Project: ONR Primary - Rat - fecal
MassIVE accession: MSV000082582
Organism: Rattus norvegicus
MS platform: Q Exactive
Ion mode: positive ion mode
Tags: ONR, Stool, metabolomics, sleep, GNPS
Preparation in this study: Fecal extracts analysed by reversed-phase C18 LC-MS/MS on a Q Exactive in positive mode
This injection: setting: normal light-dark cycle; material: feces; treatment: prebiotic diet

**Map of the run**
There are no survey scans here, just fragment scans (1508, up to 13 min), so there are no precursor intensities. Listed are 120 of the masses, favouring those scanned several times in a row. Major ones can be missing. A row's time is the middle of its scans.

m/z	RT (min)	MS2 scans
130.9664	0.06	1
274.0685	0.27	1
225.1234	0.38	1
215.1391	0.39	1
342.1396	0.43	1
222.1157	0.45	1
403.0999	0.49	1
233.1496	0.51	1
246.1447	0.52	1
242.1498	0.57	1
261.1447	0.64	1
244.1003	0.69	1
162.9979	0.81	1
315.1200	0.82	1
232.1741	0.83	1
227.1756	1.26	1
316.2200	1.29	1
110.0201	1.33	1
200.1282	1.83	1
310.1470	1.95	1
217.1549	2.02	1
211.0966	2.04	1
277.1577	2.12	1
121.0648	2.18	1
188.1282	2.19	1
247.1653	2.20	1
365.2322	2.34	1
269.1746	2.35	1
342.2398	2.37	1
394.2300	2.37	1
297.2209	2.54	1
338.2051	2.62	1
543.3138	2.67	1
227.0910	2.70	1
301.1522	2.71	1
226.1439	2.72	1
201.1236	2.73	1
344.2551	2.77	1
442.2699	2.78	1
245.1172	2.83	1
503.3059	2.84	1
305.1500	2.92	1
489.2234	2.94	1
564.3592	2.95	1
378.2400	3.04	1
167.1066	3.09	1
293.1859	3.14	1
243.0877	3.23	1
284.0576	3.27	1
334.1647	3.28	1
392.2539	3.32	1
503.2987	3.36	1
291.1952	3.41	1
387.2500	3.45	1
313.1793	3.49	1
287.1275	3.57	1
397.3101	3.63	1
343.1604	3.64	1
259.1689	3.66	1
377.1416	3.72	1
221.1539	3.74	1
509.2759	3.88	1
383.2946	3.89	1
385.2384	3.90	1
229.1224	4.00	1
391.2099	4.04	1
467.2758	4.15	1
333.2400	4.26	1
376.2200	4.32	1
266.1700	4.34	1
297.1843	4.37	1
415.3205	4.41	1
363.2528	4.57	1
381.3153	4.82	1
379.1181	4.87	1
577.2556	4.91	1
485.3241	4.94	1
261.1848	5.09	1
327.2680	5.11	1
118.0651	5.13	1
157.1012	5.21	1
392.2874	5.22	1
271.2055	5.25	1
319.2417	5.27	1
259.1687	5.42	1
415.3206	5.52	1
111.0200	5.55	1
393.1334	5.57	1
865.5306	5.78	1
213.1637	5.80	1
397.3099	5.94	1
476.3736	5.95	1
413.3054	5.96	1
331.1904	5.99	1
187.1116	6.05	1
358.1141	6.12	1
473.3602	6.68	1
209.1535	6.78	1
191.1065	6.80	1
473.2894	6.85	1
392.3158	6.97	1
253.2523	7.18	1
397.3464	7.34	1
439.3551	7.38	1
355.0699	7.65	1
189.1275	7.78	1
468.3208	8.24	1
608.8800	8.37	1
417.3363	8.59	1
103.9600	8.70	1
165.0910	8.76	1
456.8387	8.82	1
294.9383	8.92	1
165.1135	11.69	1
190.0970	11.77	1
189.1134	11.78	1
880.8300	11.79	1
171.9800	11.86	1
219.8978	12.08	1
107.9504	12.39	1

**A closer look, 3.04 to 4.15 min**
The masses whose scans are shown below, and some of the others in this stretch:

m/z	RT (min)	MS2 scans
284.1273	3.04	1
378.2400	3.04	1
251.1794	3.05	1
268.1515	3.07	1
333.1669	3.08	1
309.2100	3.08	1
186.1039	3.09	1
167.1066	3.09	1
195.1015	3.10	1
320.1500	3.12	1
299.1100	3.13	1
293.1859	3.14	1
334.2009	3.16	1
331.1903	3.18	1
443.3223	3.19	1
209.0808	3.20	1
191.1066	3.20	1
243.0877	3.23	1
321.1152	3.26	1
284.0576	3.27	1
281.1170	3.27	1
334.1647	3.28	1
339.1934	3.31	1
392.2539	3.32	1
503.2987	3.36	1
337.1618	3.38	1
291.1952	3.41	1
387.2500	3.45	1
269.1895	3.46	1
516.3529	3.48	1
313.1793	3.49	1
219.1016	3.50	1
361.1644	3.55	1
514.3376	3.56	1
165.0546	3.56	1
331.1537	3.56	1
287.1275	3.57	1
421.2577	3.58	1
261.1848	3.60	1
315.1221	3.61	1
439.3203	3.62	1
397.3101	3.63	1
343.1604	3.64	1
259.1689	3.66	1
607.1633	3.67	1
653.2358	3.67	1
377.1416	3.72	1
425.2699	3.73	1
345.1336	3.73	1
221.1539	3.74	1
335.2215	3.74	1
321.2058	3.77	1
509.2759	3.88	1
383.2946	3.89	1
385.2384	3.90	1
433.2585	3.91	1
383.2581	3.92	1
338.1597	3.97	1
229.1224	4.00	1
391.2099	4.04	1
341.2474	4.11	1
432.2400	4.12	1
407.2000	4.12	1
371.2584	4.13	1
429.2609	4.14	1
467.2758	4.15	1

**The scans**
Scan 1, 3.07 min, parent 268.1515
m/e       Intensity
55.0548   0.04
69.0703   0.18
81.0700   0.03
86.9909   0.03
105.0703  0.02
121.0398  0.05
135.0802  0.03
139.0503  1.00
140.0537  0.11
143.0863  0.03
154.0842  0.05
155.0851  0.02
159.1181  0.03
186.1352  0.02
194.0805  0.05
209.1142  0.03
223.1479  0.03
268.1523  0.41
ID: Composition C12H23NNaO4+; not identified further. This ion alone may not settle the call. Some main peaks are unassigned, so the spectrum may be mixed.

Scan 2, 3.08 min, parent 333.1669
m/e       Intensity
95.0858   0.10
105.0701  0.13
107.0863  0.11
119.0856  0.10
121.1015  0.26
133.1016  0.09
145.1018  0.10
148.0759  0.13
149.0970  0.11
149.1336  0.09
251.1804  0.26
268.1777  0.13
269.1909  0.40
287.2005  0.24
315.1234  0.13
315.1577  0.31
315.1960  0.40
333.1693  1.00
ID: Ion formula probably C17H26NaO5+.

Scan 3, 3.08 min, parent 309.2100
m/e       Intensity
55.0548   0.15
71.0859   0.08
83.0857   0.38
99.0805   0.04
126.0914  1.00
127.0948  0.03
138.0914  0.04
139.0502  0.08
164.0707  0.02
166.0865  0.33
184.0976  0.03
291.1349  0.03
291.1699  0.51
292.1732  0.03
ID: Small ions: 83.0857 C6H11+, 71.0859 C5H11+, 55.0548 C4H7+. No confident formula. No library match.

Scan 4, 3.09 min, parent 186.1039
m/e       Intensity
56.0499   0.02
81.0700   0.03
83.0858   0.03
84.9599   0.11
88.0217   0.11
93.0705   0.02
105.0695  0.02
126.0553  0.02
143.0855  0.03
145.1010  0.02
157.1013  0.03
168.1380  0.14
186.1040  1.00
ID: Small ions: 157.1013 C12H13+, 145.1010 C11H13+, 143.0855 C11H11+, 105.0695 C8H9+, 93.0705 C7H9+, 83.0858 C6H11+, 81.0700 C6H9+, 56.0499 C3H6N+. No confident formula. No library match.

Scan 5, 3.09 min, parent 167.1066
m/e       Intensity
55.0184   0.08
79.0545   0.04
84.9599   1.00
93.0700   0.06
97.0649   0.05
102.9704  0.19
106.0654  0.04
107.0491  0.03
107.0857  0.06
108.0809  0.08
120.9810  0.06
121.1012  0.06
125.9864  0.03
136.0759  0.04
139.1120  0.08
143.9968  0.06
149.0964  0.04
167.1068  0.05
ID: Composition C10H15O2+; not identified further. Some main peaks are unassigned, so the spectrum may be mixed.

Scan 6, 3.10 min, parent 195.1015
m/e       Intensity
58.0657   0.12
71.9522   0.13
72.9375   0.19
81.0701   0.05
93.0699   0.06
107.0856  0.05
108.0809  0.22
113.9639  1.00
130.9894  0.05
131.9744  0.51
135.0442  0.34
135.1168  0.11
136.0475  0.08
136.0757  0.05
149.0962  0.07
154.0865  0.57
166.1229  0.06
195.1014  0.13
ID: Ion formula probably C11H15O3+. Some main peaks are unassigned, so the spectrum may be mixed.

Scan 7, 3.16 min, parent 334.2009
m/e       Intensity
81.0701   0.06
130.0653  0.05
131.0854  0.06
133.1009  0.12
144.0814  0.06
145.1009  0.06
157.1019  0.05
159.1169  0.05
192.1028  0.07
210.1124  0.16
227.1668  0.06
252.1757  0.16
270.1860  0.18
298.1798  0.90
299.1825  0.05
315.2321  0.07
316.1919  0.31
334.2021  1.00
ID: Likely formula C19H27NO4 ([M+H]+, ion C19H28NO4+).
Annotated peaks:
  81.0701 C6H9+
  130.0653 C9H8N+
  131.0854 C10H11+
  133.1009 C10H13+
  144.0814 C10H10N+
  145.1009 C11H13+
  157.1019 C12H13+
  159.1169 C12H15+
  192.1028 C11H14NO2+
  210.1124 C11H16NO3+
  252.1757 C18H22N+
  270.1860 C18H24NO+ (CH2O2 + H2O lost)
  298.1798 C19H24NO2+ (2 H2O lost)
  316.1919 C19H26NO3+ (H2O lost)
  334.2021 precursor
Chance of each structure for C19H27NO4 [M+H]+:
  Drotebanol, COc1ccc2c(c1OC)C13CCN(C)C(C2)C1(O)CCC(O)C3 31%
  something else 69%

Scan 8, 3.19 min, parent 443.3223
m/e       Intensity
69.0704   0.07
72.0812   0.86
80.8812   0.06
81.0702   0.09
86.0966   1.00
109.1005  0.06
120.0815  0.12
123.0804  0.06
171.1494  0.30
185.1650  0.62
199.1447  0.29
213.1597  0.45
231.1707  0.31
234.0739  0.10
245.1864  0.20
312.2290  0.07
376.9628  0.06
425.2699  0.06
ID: Likely formula C22H42N4O5 ([M+H]+, ion C22H43N4O5+).
Annotated peaks:
  69.0704 C5H9+
  72.0812 C4H10N+
  81.0702 C6H9+
  86.0966 C5H12N+
  109.1005 C8H13+
  120.0815 C8H10N+
  123.0804 C8H11O+
  171.1494 C9H19N2O+
  185.1650 C10H21N2O+
  199.1447 C10H19N2O2+
  213.1597 C11H21N2O2+
  231.1707 C11H23N2O3+
  245.1864 C12H25N2O3+
  312.2290 C16H30N3O3+

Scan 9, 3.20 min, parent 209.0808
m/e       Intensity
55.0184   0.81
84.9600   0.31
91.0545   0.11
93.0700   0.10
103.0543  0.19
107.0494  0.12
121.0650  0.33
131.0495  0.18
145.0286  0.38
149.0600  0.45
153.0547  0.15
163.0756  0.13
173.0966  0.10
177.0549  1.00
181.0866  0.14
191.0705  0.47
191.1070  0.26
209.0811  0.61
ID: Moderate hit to Sinapaldehyde, COc1cc(C=CC=O)cc(OC)c1O; C11H12O4 as [M+H]+. The formula is firmer than the structure. Compound class: Benzenoids / Phenols.
Annotated peaks:
  55.0184 C3H3O+
  91.0545 C7H7+
  93.0700 C7H9+
  103.0543 C8H7+
  107.0494 C7H7O+
  121.0650 C8H9O+ (C3H4O3 lost)
  131.0495 C9H7O+ (C2H6O3 lost)
  145.0286 C9H5O2+
  149.0600 C9H9O2+ (C2H4O2 lost)
  153.0547 C8H9O3+ (C3H4O lost)
  177.0549 C10H9O3+ (CH4O lost)
  191.0705 C11H11O3+ (H2O lost)
  209.0811 precursor

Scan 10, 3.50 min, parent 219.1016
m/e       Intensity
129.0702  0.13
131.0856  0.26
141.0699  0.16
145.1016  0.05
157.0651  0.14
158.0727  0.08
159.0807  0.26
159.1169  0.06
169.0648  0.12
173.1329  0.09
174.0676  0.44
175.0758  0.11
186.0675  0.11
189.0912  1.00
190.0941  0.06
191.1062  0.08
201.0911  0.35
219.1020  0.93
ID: Composition C13H15O3+; not identified further.
Annotated peaks:
  129.0702 C10H9+ (C3H6O3 lost)
  131.0856 C10H11+ (C3H4O3 lost)
  141.0699 C11H9+ (C2H6O3 lost)
  145.1016 C11H13+ (C2H2O3 lost)
  157.0651 C11H9O+ (C2H6O2 lost)
  159.0807 C11H11O+ (C2H4O2 lost)
  169.0648 C12H9O+
  174.0676 C11H10O2+•
  175.0758 C11H11O2+ (C2H4O lost)
  186.0675 C12H10O2+•
  189.0912 C12H13O2+ (CH2O lost)
  191.1062 C12H15O2+ (CO lost)
  201.0911 C13H13O2+ (H2O lost)
  219.1020 precursor

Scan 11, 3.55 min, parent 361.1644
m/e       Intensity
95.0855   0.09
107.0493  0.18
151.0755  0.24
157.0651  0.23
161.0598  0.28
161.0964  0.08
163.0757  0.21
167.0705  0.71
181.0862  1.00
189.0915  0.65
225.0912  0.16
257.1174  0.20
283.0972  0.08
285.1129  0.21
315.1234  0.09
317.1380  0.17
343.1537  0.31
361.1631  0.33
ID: Composition C20H25O6+; not identified further.
Annotated peaks:
  95.0855 C7H11+
  107.0493 C7H7O+
  151.0755 C9H11O2+
  157.0651 C11H9O+
  161.0598 C10H9O2+
  161.0964 C11H13O+
  163.0757 C10H11O2+
  167.0705 C9H11O3+
  181.0862 C10H13O3+
  189.0915 C12H13O2+
  225.0912 C15H13O2+
  257.1174 C16H17O3+
  283.0972 C17H15O4+
  285.1129 C17H17O4+ (C3H8O2 lost)
  315.1234 C18H19O5+ (C2H6O lost)
  317.1380 C18H21O5+ (C2H4O lost)
  343.1537 C20H23O5+ (H2O lost)
  361.1631 precursor

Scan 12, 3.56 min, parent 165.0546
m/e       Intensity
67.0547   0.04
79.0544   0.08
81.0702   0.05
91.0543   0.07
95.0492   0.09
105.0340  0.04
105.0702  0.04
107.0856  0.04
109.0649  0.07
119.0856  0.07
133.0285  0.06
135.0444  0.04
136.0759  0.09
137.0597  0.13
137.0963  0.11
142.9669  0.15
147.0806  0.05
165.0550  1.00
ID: Losses from the precursor: CO to 137.0597, CH4O to 133.0285, C2H2O3 to 91.0543, C3H2O3 to 79.0544. Small ions: 109.0649 C7H9O+, 105.0702 C8H9+, 95.0492 C6H7O+, 91.0543 C7H7+, 79.0544 C6H7+, 67.0547 C5H7+. No confident formula. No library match.

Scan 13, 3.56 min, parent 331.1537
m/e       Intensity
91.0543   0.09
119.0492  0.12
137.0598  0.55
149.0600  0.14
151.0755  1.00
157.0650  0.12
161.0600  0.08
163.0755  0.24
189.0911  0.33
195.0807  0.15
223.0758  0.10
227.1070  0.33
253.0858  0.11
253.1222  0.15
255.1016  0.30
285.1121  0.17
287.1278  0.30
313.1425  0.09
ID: Composition C19H23O5+; not identified further.
Annotated peaks:
  91.0543 C7H7+
  119.0492 C8H7O+
  137.0598 C8H9O2+
  149.0600 C9H9O2+
  151.0755 C9H11O2+
  157.0650 C11H9O+
  161.0600 C10H9O2+
  163.0755 C10H11O2+
  189.0911 C12H13O2+
  195.0807 C14H11O+
  227.1070 C15H15O2+
  253.0858 C16H13O3+
  253.1222 C17H17O2+ (C2H6O3 lost)
  255.1016 C16H15O3+ (C3H8O2 lost)
  285.1121 C17H17O4+ (C2H6O lost)
  287.1278 C17H19O4+ (C2H4O lost)

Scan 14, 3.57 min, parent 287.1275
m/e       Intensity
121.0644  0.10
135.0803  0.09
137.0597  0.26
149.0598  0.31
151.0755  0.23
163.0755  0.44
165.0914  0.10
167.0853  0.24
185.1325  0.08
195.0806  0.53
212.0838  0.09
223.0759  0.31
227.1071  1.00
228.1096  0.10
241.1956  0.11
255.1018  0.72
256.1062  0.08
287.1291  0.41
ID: Composition C17H19O4+; not identified further. Likely class: Stilbenes.
Annotated peaks:
  121.0644 C8H9O+
  135.0803 C9H11O+
  137.0597 C8H9O2+
  149.0598 C9H9O2+
  151.0755 C9H11O2+
  163.0755 C10H11O2+
  165.0914 C10H13O2+
  167.0853 C13H11+
  185.1325 C14H17+
  195.0806 C14H11O+ (C3H8O3 lost)
  223.0759 C15H11O2+
  227.1071 C15H15O2+ (C2H4O2 lost)
  255.1018 C16H15O3+ (CH4O lost)
  287.1291 precursor

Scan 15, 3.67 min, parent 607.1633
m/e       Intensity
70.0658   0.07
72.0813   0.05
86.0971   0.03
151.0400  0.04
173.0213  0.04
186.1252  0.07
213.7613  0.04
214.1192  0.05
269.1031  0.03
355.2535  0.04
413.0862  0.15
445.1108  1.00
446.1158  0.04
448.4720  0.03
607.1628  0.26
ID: Likely formula C26H32O15 ([M+Na]+, ion C26H32NaO15+).
Annotated peaks:
  151.0400 C8H7O3+
  413.0862 C19H18NaO9+
  445.1108 C20H22NaO10+
  607.1628 precursor
Chance of each structure for C26H32O15 [M+Na]+:
  COC(=O)C1=COC(OC2OC(CO)C(O)C(O)C2O)C2C(CO)C(O)C(OC(=O)C=Cc3ccc(O)c(O)c3)C12 6%
  COC(=O)C1=COC(OC2OC(OC)C(O)C(O)C2O)C2C(CO)C(O)C(OC(=O)C=Cc3ccc(O)c(O)c3)C12 5%
  something else 89%

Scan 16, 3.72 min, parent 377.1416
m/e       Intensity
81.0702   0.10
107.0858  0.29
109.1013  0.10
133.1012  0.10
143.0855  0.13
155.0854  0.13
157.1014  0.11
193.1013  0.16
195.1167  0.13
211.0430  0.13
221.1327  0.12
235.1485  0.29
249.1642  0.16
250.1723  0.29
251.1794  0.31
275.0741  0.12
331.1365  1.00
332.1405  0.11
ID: The ion is best explained as C20H25O5S+.
Annotated peaks:
  81.0702 C6H9+
  107.0858 C8H11+
  109.1013 C8H13+
  133.1012 C10H13+
  143.0855 C11H11+
  155.0854 C12H11+
  157.1014 C12H13+
  193.1013 C15H13+
  195.1167 C15H15+
  211.0430 C10H11O3S+
  221.1327 C17H17+
  235.1485 C18H19+
  249.1642 C19H21+
  250.1723 C19H22+•
  251.1794 C19H23+
  275.0741 C15H15O3S+
  331.1365 C19H23O3S+ (CH2O2 lost)

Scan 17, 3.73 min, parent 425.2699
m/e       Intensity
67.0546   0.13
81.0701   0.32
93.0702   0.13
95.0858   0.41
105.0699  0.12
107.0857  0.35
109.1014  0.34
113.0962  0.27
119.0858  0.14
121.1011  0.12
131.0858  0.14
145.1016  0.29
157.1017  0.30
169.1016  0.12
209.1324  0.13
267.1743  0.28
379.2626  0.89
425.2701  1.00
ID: Composition C27H37O4+; not identified further.
Annotated peaks:
  67.0546 C5H7+
  81.0701 C6H9+
  93.0702 C7H9+
  95.0858 C7H11+
  105.0699 C8H9+
  107.0857 C8H11+
  109.1014 C8H13+
  113.0962 C7H13O+
  119.0858 C9H11+
  121.1011 C9H13+
  131.0858 C10H11+
  145.1016 C11H13+
  157.1017 C12H13+
  169.1016 C13H13+
  209.1324 C16H17+
  267.1743 C19H23O+
  379.2626 C26H35O2+ (CH2O2 lost)
  425.2701 precursor

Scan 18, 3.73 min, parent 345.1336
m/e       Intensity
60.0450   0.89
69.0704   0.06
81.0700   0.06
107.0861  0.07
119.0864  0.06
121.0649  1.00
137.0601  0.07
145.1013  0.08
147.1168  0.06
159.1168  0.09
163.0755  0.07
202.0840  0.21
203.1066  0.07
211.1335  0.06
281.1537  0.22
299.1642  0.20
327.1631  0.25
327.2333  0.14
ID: Ion formula probably C19H21O6+.

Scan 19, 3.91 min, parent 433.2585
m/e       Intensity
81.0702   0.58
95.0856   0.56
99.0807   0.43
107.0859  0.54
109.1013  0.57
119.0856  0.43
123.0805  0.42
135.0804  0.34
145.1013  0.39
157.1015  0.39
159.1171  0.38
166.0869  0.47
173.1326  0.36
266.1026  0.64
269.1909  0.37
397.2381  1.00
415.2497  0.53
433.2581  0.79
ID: Composition C25H37O6+; not identified further.
Annotated peaks:
  81.0702 C6H9+
  95.0856 C7H11+
  99.0807 C6H11O+
  107.0859 C8H11+
  109.1013 C8H13+
  119.0856 C9H11+
  123.0805 C8H11O+
  135.0804 C9H11O+
  145.1013 C11H13+
  157.1015 C12H13+
  159.1171 C12H15+
  173.1326 C13H17+
  269.1909 C19H25O+
  397.2381 C25H33O4+ (2 H2O lost)
  415.2497 C25H35O5+ (H2O lost)
  433.2581 precursor
Chance of each structure for C25H36O6 [M+H]+:
  Erinacine E, CC(C)C1=C2C3CC=C4C(O)C5(O)COC6OC(C4C6(O)C5O)C3(C)CCC2(C)CC1 10%
  something else 90%

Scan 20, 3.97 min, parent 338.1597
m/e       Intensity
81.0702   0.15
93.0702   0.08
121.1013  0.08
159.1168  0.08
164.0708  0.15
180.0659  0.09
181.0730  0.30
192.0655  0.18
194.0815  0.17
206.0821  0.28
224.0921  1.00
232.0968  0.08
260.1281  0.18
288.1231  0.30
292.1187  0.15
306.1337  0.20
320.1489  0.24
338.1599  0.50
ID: Likely formula C17H23NO6 ([M+H]+, ion C17H24NO6+).
Annotated peaks:
  81.0702 C6H9+
  93.0702 C7H9+
  121.1013 C9H13+
  159.1168 C12H15+
  164.0708 C9H10NO2+
  180.0659 C9H10NO3+
  181.0730 C9H11NO3+•
  192.0655 C10H10NO3+
  194.0815 C10H12NO3+
  206.0821 C11H12NO3+
  224.0921 C11H14NO4+
  232.0968 C13H14NO3+
  260.1281 C15H18NO3+ (C2H6O3 lost)
  288.1231 C16H18NO4+
  292.1187 C15H18NO5+ (C2H6O lost)
  306.1337 C16H20NO5+ (CH4O lost)
  320.1489 C17H22NO5+ (H2O lost)
  338.1599 precursor

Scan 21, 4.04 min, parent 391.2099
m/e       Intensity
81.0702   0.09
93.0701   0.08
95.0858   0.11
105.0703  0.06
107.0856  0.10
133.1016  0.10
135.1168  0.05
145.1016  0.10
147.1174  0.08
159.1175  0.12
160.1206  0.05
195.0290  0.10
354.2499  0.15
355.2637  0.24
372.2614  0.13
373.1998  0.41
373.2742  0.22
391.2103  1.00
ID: Likely formula C20H32O6 ([M+Na]+, ion C20H32NaO6+).
Annotated peaks:
  81.0702 C6H9+
  93.0701 C7H9+
  95.0858 C7H11+
  105.0703 C8H9+
  107.0856 C8H11+
  133.1016 C10H13+
  135.1168 C10H15+
  145.1016 C11H13+
  147.1174 C11H15+
  159.1175 C12H15+
  195.0290 C9H7O5+
  373.1998 C20H30NaO5+ (H2O lost)
  391.2103 precursor

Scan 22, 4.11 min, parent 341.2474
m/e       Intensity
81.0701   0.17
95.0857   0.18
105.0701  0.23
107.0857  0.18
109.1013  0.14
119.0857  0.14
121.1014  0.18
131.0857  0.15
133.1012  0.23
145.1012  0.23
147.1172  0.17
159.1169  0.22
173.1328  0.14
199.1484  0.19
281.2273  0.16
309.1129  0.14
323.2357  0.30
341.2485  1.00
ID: Likely formula C23H36O4 ([M+H-2H2O]+, ion C23H33O2+). Likely class: Steroids and steroid derivatives.
Annotated peaks:
  81.0701 C6H9+
  95.0857 C7H11+
  105.0701 C8H9+
  107.0857 C8H11+
  109.1013 C8H13+
  119.0857 C9H11+
  121.1014 C9H13+
  131.0857 C10H11+
  133.1012 C10H13+
  145.1012 C11H13+
  147.1172 C11H15+
  159.1169 C12H15+
  173.1328 C13H17+
  199.1484 C15H19+
  281.2273 C21H29+ (C2H4O2 lost)
  341.2485 precursor
Chance of each structure for C23H36O4 [M+H-2H2O]+:
  CC(CC(=O)O)C1CCC2C3C=CC4CC(O)CCC4(C)C3CC(O)C12C 8%
  CC(CC(=O)O)C1C=CC2C3C(O)CC4CC(O)CCC4(C)C3CCC12C (in silico) 3%
  something else 89%

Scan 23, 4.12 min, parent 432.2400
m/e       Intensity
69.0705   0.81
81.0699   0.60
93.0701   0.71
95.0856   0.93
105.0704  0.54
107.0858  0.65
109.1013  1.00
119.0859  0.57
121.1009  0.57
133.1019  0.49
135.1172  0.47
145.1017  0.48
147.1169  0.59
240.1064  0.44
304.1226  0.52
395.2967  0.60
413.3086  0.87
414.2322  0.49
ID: Ion formula probably C21H38NO6S+.
Annotated peaks:
  69.0705 C5H9+
  81.0699 C6H9+
  93.0701 C7H9+
  95.0856 C7H11+
  105.0704 C8H9+
  107.0858 C8H11+
  109.1013 C8H13+
  119.0859 C9H11+
  121.1009 C9H13+
  133.1019 C10H13+
  135.1172 C10H15+
  145.1017 C11H13+
  147.1169 C11H15+
  240.1064 C12H18NO2S+
  304.1226 C13H22NO5S+
  414.2322 C21H36NO5S+ (H2O lost)

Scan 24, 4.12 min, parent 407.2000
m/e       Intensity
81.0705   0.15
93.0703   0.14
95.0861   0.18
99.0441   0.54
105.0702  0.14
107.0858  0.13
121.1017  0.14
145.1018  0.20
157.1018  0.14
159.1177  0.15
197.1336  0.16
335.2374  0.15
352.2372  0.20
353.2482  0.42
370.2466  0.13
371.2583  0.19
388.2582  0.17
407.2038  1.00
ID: Small ions: 157.1018 C12H13+, 145.1018 C11H13+, 121.1017 C9H13+, 107.0858 C8H11+, 105.0702 C8H9+, 99.0441 C5H7O2+, 95.0861 C7H11+, 93.0703 C7H9+, 81.0705 C6H9+. No confident formula. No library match.

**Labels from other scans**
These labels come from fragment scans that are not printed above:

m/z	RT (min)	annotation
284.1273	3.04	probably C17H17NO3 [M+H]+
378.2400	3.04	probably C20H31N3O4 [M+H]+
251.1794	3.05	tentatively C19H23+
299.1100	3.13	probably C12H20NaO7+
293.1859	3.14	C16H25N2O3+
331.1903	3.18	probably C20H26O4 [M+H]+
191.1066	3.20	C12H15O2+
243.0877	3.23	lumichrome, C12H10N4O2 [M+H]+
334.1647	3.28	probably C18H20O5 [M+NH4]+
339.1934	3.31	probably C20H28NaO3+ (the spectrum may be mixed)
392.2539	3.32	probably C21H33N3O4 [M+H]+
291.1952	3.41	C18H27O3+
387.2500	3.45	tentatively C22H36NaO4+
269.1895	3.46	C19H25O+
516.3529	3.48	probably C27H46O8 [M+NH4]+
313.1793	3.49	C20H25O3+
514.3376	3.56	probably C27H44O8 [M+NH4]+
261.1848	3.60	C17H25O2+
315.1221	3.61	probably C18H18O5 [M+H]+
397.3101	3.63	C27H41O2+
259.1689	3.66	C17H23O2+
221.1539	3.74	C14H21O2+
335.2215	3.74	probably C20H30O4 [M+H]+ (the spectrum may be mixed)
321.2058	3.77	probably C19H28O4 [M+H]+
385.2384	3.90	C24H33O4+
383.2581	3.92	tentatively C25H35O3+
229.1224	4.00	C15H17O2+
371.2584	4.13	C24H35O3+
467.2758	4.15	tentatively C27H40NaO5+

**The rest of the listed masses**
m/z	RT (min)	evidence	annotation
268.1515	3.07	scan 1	probably C12H23NNaO4+ (the spectrum may be mixed)
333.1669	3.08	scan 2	tentatively C17H26NaO5+
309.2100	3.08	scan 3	unknown
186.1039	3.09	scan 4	unknown
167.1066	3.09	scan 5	probably C10H15O2+ (the spectrum may be mixed)
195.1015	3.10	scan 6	tentatively C11H15O3+ (the spectrum may be mixed)
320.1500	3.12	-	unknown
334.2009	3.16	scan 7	probably C19H27NO4 [M+H]+
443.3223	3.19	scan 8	probably C22H42N4O5 [M+H]+
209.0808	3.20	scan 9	tentatively Sinapaldehyde or an isomer, C11H12O4 [M+H]+
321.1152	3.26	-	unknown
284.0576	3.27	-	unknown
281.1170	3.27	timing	probably [M+H-2H2O]+ of the molecule that gives 334.1647 (C18H20O5)
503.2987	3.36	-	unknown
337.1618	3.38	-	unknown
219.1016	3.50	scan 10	C13H15O3+
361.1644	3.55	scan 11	C20H25O6+
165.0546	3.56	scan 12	unknown
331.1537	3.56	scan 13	C19H23O5+
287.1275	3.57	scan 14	C17H19O4+
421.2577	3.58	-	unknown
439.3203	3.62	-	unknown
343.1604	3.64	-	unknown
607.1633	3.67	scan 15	probably C26H32O15 [M+Na]+
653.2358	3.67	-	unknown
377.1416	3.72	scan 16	C20H25O5S+
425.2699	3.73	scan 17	C27H37O4+
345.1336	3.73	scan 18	tentatively C19H21O6+
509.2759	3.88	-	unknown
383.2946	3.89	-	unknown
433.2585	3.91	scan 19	C25H37O6+
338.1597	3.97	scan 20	probably C17H23NO6 [M+H]+
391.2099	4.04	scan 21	probably C20H32O6 [M+Na]+
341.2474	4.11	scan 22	probably C23H36O4 [M+H-2H2O]+
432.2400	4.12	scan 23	tentatively C21H38NO6S+
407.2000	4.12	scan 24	unknown
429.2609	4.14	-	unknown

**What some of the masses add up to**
- At 3.28 min, 2 masses probably come from one molecule, C18H20O5: 334.1647 [M+NH4]+ and 281.1170 [M+H-2H2O]+.